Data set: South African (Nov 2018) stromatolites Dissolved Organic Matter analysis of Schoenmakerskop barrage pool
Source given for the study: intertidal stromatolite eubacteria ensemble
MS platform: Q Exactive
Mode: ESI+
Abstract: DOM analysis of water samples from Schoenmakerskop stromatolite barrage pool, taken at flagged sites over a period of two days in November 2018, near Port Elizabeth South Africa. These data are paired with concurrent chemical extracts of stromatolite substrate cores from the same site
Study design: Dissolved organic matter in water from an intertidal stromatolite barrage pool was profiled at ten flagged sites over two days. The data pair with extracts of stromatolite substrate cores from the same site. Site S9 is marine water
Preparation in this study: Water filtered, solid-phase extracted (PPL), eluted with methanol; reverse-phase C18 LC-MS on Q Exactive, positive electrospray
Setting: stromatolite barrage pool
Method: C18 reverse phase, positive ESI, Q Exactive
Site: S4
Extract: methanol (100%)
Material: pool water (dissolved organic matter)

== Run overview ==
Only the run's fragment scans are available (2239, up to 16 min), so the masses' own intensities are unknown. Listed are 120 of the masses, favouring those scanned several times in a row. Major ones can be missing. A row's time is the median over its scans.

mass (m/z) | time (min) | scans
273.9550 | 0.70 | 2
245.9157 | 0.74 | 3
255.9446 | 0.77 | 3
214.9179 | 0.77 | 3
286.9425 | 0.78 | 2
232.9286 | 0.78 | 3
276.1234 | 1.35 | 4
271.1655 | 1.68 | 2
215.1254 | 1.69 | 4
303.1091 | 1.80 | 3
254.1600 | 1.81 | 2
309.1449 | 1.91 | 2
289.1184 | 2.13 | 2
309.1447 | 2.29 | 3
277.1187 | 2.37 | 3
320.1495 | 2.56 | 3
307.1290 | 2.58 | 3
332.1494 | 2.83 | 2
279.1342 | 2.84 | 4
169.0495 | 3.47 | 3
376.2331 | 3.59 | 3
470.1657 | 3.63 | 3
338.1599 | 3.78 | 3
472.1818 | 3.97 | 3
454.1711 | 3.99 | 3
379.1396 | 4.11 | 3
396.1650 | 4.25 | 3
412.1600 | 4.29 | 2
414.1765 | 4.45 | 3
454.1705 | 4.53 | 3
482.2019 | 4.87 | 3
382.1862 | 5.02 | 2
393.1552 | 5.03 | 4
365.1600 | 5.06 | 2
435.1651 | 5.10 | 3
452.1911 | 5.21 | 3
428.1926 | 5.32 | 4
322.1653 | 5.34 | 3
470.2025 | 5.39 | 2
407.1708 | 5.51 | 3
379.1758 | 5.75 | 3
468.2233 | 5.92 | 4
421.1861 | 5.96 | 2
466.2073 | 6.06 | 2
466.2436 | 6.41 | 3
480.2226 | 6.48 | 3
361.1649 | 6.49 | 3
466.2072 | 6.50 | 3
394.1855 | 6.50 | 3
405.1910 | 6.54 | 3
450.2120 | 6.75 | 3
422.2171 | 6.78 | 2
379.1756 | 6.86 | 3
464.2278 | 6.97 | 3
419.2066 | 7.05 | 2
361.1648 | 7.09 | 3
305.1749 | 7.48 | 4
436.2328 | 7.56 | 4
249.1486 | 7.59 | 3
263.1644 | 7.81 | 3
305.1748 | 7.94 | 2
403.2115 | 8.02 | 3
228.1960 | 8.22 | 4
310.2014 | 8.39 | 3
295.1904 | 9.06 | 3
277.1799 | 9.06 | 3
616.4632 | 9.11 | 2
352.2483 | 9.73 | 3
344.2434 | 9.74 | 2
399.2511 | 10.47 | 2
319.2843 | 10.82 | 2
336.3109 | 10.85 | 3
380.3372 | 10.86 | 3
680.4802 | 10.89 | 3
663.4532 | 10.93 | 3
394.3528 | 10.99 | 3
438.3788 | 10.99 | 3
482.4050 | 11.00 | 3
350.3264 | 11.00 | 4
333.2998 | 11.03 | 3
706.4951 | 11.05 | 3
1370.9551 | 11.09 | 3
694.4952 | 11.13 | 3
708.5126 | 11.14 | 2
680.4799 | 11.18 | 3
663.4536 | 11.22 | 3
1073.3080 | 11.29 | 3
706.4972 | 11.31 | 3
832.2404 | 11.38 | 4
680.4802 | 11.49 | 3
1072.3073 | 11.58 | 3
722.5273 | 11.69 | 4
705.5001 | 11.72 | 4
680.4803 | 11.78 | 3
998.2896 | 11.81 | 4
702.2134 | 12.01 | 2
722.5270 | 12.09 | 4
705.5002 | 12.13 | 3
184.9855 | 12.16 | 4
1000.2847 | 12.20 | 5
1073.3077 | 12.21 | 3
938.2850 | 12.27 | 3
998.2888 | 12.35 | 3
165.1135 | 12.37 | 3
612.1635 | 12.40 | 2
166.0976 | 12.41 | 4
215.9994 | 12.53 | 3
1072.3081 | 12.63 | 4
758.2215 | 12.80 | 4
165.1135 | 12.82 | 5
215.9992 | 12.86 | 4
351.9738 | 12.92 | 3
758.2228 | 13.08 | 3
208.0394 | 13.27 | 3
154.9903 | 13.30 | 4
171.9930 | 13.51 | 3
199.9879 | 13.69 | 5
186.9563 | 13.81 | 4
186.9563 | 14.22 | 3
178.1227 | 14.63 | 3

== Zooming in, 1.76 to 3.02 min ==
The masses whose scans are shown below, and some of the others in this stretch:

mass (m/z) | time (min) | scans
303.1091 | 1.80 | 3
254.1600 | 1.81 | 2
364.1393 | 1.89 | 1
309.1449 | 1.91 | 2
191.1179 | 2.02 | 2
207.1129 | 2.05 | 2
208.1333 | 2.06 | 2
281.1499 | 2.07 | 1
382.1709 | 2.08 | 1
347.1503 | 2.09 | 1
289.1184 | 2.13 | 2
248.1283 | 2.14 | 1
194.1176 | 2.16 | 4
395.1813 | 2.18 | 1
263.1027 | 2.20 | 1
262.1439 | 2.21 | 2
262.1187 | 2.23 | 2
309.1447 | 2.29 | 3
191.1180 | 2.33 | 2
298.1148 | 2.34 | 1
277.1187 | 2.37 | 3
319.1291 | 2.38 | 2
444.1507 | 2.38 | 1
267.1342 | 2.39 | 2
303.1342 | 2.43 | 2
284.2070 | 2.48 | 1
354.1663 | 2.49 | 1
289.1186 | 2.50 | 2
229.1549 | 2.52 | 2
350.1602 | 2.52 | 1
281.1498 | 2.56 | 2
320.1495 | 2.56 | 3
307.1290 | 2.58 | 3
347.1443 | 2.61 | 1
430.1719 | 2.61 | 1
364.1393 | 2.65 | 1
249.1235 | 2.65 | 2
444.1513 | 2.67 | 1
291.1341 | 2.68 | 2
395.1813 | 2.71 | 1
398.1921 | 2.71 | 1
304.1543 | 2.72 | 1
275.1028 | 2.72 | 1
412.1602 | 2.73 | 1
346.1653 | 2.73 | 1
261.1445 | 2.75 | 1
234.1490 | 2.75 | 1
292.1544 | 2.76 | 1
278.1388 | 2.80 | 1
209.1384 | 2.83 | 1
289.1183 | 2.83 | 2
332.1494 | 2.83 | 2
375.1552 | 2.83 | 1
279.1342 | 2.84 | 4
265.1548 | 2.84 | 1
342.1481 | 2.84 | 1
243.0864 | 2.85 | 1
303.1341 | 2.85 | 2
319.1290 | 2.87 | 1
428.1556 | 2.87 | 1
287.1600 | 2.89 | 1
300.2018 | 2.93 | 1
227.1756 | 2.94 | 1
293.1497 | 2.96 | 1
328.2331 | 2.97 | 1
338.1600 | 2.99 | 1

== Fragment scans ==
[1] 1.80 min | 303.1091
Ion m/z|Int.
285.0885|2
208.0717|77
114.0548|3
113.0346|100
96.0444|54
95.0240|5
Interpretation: Ion C14H15N4O4+; neutral C14H14N4O4, RDBE 10; structure open.

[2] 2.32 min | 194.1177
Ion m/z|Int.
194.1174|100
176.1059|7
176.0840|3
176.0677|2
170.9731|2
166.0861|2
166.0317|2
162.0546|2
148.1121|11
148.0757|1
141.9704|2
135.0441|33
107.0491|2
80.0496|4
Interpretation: C11H16NO2+; most likely C11H15NO2 as [M+H]+. No structure assigned. Confidence 0.83.
Candidates for C11H15NO2 [M+H]+, with the chance of each:
  2-phenyl-2-(propylamino)acetic acid, CCCNC(C(=O)O)c1ccccc1, p=0.07
  2-phenyl-2-(trimethylazaniumyl)acetate, C[N+](C)(C)C(C(=O)[O-])c1ccccc1, p=0.07
  other, p=0.86

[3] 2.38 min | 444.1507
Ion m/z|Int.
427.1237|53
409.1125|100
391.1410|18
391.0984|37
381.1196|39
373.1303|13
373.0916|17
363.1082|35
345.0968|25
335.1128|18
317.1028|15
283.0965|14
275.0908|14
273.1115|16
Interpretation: C19H26NO11+; most likely C19H22O11 as [M+NH4]+. No structure assigned. Confidence 0.94.

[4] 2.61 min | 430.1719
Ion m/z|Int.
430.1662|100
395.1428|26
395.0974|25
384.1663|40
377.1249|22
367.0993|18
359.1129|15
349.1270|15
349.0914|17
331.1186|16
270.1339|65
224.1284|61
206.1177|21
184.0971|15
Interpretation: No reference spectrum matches. Formula candidates: C19H28NO10+, score 0.24. Losses from the precursor: CH2O2 to 384.1663.

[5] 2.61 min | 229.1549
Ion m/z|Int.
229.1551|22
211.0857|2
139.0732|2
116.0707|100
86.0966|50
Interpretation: C11H21N2O3+; most likely C11H20N2O3 as [M+H]+. No structure assigned. This scan alone may not settle the call. Confidence 0.92.
Candidates for C11H20N2O3 [M+H]+, with the chance of each:
  Leucylproline, CC(C)CC(N)C(=O)N1CCCC1C(=O)O, p=0.11
  H-Ile-Pro-OH, CCC(C)C(N)C(=O)N1CCCC1C(=O)O, p=0.10
  other, p=0.79

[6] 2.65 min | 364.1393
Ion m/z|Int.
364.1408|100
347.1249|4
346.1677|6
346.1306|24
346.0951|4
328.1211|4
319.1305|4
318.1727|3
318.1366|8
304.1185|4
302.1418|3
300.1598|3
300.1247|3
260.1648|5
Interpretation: C18H22NO7+; most likely C18H21NO7 as [M+H]+. No structure assigned.

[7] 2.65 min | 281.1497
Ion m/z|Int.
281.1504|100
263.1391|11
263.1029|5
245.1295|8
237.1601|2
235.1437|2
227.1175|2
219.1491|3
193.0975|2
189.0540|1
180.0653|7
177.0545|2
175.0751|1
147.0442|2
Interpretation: C14H21N2O4+; most likely C14H20N2O4 as [M+H]+. No structure assigned. This scan alone may not settle the call. Confidence 0.75.

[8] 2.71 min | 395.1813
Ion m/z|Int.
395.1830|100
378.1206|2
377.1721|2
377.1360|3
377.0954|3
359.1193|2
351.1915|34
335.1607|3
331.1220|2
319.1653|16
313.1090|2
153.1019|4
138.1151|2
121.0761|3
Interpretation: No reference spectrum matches. Formula candidates: C19H27N2O7+, score 0.58. The first would be C19H26N2O7 as [M+H]+. Losses from the precursor: CO2 to 351.1915. Small ions: 153.1019 C8H13N2O+, 121.0761 C7H9N2+.

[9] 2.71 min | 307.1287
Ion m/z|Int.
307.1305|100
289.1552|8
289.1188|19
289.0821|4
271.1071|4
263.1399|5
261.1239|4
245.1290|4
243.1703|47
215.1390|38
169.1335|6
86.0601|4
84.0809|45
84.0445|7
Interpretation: Ion formula probably C15H19N2O5+.

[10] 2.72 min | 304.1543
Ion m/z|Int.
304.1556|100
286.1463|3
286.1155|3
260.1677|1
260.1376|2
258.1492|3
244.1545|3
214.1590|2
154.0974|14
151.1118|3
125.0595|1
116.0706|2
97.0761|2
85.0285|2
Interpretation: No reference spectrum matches. No confident formula. Losses from the precursor: CH2O2 to 258.1492. Small ions: 154.0974 C7H12N3O+, 151.1118 C10H15O+, 116.0706 C5H10NO2+, 97.0761 C5H9N2+, 85.0285 C4H5O2+.

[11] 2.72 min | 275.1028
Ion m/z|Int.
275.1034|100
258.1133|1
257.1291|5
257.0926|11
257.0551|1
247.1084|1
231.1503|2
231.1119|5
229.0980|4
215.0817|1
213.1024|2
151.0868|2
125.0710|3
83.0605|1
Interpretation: C14H15N2O4+; most likely C14H14N2O4 as [M+H]+. No structure assigned. Confidence 0.81.

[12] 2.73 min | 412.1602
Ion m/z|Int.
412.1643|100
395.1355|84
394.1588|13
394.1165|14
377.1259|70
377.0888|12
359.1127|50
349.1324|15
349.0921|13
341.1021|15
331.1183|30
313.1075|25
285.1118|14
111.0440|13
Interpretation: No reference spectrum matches. No confident formula. Small ions: 111.0440 C6H7O2+.

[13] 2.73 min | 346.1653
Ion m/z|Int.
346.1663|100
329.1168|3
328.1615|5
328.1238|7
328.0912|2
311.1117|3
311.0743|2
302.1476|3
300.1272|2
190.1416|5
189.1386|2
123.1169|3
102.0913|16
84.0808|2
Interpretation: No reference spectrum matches. No confident formula. Small ions: 123.1169 C9H15+, 102.0913 C5H12NO+, 84.0808 C5H10N+.

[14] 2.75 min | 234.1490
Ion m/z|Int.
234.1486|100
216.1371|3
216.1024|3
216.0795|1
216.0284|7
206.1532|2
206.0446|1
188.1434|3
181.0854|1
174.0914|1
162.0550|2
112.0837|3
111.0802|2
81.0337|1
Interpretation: Ion formula C14H20NO2+; adduct and structure open.

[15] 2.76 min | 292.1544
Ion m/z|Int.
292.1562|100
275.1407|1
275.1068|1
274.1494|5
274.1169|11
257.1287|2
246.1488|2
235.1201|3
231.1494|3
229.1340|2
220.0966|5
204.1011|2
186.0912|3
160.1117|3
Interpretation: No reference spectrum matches. No confident formula. Losses from the precursor: CH2O2 to 246.1488, C5H8O4 to 160.1117. Small ions: 160.1117 C11H14N+.

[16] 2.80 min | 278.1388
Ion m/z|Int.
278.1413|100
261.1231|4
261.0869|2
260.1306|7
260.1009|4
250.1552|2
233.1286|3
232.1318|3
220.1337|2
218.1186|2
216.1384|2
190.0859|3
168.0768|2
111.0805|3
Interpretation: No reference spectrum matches. No confident formula. Losses from the precursor: C2H4O2 to 218.1186. Small ions: 111.0805 C7H11O+.

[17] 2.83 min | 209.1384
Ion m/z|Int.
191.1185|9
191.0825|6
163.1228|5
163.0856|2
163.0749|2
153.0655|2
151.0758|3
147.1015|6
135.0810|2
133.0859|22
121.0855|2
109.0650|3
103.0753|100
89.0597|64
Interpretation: [M+H]+ of C9H20O5, probably COCCOCCOCCOCCO. Confidence 0.81. Class: Organooxygen compounds.
Candidates for C9H20O5 [M+H]+, with the chance of each:
  COCCOCCOCCOCCO, p=0.81
  other, p=0.19

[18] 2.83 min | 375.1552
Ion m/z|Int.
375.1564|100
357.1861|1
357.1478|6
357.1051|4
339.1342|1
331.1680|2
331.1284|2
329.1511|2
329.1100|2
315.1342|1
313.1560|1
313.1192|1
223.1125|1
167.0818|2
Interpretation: Ion formula probably C19H23N2O6+. This scan alone may not settle the call.

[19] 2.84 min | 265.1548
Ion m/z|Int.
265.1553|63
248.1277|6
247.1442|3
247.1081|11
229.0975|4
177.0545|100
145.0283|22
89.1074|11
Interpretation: [M+H]+ of C14H20N2O3, probably Feruloylputrescine, COc1cc(C=CC(=O)NCCCCN)ccc1O. Confidence 0.75. Class: Cinnamic acids and derivatives.
Candidates for C14H20N2O3 [M+H]+, with the chance of each:
  Feruloylputrescine, COc1cc(C=CC(=O)NCCCCN)ccc1O, p=0.75
  COc1ccc(C=CC(=O)NCCCCN)cc1O, p=0.03
  other, p=0.22

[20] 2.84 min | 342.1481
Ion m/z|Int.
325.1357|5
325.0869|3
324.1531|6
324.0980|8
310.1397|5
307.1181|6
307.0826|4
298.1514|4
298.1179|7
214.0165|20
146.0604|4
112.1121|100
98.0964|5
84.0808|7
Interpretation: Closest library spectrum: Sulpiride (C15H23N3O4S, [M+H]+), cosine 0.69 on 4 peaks; too weak to name it. Formula candidates: C15H24N3O4S+, score 0.26. Small ions: 112.1121 C7H14N+, 98.0964 C6H12N+, 84.0808 C5H10N+.

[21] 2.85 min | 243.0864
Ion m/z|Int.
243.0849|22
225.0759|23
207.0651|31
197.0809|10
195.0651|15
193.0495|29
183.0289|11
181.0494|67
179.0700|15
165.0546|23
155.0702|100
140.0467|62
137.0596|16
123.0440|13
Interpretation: C11H15O6+; most likely C11H14O6 as [M+H]+. No structure assigned. Confidence 0.99. Class: Organooxygen compounds.
Candidates for C11H14O6 [M+H]+, with the chance of each:
  2,3-dihydroxy-1-(4-hydroxy-3,5-dimethoxyphenyl)propan-1-one, COc1cc(C(=O)C(O)CO)cc(OC)c1O, p=0.48
  methyl 2-hydroxy-2-(4-hydroxy-3,5-dimethoxyphenyl)acetate, COC(=O)C(O)c1cc(OC)c(O)c(OC)c1, p=0.04
  other, p=0.48

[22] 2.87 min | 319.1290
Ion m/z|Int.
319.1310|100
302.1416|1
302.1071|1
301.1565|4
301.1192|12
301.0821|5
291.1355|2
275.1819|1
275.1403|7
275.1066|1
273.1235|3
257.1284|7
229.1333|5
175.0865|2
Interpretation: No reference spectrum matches. No confident formula. Losses from the precursor: H2O to 301.1192, CH2O2 to 273.1235.

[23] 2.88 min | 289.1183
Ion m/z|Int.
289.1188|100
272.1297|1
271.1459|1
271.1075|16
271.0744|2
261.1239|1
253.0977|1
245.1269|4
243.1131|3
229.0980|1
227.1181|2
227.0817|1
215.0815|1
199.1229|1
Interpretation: C15H17N2O4+; most likely C15H16N2O4 as [M+H]+. No structure assigned. Confidence 0.75.
Candidates for C15H16N2O4 [M+H]+, with the chance of each:
  Apaziquone, Cn1c(C=CCO)c(CO)c2c1C(=O)C=C(N1CC1)C2=O, p=0.27
  CC1=NC(=Cc2[nH]c(C)c(C(=O)O)c2C)C(C)=C1C(=O)O, p=0.04
  other, p=0.69

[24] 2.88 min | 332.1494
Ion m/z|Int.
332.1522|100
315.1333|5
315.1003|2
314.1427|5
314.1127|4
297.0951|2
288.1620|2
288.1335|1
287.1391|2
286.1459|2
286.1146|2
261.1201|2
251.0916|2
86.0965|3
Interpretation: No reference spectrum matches. No confident formula. Small ions: 86.0965 C5H12N+. Often a marker: 86.0965 (leucine or isoleucine immonium); isomers are possible.

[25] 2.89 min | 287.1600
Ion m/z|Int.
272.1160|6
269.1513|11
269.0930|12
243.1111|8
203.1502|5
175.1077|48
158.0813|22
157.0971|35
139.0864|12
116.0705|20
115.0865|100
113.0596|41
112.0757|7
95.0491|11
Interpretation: C13H23N2O5+; most likely C13H22N2O5 as [M+H]+. No structure assigned. Confidence 0.96. Class: Carboxylic acids and derivatives.
Candidates for C13H22N2O5 [M+H]+, with the chance of each:
  CC(=O)NC(CCCNC(=O)C=C(C)CCO)C(=O)O (in silico), p=0.16
  CC(=O)CCCC(=O)NCCCC(NC(C)=O)C(=O)O (in silico), p=0.03
  other, p=0.81

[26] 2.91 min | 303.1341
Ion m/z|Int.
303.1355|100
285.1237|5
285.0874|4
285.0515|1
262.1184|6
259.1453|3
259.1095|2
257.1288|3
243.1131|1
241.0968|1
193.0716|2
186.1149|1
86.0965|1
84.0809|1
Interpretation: Ion formula C16H19N2O4+; adduct and structure open.

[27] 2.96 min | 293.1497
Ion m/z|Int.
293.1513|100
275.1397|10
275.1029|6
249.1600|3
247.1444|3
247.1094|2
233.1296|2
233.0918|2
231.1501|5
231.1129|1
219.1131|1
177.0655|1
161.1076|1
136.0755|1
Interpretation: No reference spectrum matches. No confident formula. Losses from the precursor: H2O to 275.1397, CO2 to 249.1600, CH2O2 to 247.1444, C2H4O2 to 233.1296. Small ions: 161.1076 C10H13N2+, 136.0755 C8H10NO+.

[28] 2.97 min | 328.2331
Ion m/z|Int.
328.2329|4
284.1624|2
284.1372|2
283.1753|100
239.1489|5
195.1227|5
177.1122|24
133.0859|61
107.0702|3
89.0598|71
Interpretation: [M+NH4]+ of C14H30O7; best candidate, uncertain: CCOCCOCCOCCOCCOCCOCCO. Confidence 0.63.
Candidates for C14H30O7 [M+NH4]+, with the chance of each:
  CCOCCOCCOCCOCCOCCOCCO, p=0.63
  other, p=0.37

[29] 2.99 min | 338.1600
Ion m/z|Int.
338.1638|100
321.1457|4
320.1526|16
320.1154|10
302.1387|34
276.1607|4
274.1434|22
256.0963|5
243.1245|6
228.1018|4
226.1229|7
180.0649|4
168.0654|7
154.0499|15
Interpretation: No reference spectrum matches. No confident formula. Losses from the precursor: 2 H2O to 302.1387, CH2O2 + H2O to 274.1434. Small ions: 168.0654 C8H10NO3+, 154.0499 C7H8NO3+.

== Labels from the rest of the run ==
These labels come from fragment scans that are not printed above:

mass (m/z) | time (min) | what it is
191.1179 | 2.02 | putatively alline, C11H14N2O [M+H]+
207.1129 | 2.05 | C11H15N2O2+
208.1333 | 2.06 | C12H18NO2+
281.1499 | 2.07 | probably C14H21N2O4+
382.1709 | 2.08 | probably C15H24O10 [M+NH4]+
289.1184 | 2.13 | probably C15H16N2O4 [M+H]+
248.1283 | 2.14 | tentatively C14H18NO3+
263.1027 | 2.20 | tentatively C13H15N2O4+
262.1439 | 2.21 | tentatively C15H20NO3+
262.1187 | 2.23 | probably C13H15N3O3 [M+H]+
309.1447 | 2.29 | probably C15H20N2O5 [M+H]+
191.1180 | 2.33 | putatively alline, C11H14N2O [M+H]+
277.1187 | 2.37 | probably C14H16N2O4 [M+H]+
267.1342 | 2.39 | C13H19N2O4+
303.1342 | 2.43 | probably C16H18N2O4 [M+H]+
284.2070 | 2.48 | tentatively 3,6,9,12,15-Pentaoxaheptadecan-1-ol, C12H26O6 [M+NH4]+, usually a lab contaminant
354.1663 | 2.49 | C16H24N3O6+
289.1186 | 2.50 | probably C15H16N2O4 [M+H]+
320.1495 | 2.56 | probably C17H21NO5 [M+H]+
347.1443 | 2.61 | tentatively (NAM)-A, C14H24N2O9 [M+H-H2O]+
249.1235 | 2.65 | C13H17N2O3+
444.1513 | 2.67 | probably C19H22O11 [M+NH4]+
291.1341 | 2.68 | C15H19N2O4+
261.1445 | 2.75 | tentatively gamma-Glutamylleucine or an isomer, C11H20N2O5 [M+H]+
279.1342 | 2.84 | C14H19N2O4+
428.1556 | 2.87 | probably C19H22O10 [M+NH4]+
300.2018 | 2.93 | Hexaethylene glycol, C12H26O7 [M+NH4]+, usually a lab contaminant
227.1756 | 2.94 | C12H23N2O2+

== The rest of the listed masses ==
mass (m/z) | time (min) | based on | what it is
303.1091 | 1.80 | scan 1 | C14H15N4O4+
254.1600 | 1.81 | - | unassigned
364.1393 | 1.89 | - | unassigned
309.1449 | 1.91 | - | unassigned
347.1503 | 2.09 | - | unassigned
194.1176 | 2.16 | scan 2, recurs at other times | probably C11H15NO2 [M+H]+ (perhaps background, or a peak's tail)
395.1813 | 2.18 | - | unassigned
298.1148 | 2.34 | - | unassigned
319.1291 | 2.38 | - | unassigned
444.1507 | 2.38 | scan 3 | probably C19H22O11 [M+NH4]+
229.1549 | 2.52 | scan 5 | probably C11H20N2O3 [M+H]+
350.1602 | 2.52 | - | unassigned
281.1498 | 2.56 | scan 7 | probably C14H20N2O4 [M+H]+
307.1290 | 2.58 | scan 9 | tentatively C15H19N2O5+
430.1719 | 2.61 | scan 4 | unassigned
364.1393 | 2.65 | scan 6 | probably C18H21NO7 [M+H]+
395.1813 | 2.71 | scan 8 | unassigned
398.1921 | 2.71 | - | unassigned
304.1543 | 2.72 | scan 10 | unassigned
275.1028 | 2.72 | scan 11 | probably C14H14N2O4 [M+H]+
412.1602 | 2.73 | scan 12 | unassigned
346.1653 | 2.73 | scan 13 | unassigned
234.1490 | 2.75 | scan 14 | probably C14H20NO2+
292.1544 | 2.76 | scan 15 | unassigned
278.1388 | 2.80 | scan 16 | unassigned
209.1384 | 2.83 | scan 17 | likely COCCOCCOCCOCCO, C9H20O5 [M+H]+, usually a lab contaminant
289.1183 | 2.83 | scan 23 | probably C15H16N2O4 [M+H]+
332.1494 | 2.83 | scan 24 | unassigned
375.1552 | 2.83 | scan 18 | tentatively C19H23N2O6+
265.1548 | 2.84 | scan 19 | likely Feruloylputrescine, C14H20N2O3 [M+H]+
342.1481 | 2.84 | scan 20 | unassigned
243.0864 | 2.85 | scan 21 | probably C11H14O6 [M+H]+
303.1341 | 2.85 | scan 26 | probably C16H19N2O4+
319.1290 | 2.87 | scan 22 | unassigned
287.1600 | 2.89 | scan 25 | probably C13H22N2O5 [M+H]+
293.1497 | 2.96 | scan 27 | unassigned
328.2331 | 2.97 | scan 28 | tentatively CCOCCOCCOCCOCCOCCOCCO, C14H30O7 [M+NH4]+, usually a lab contaminant
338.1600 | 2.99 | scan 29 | unassigned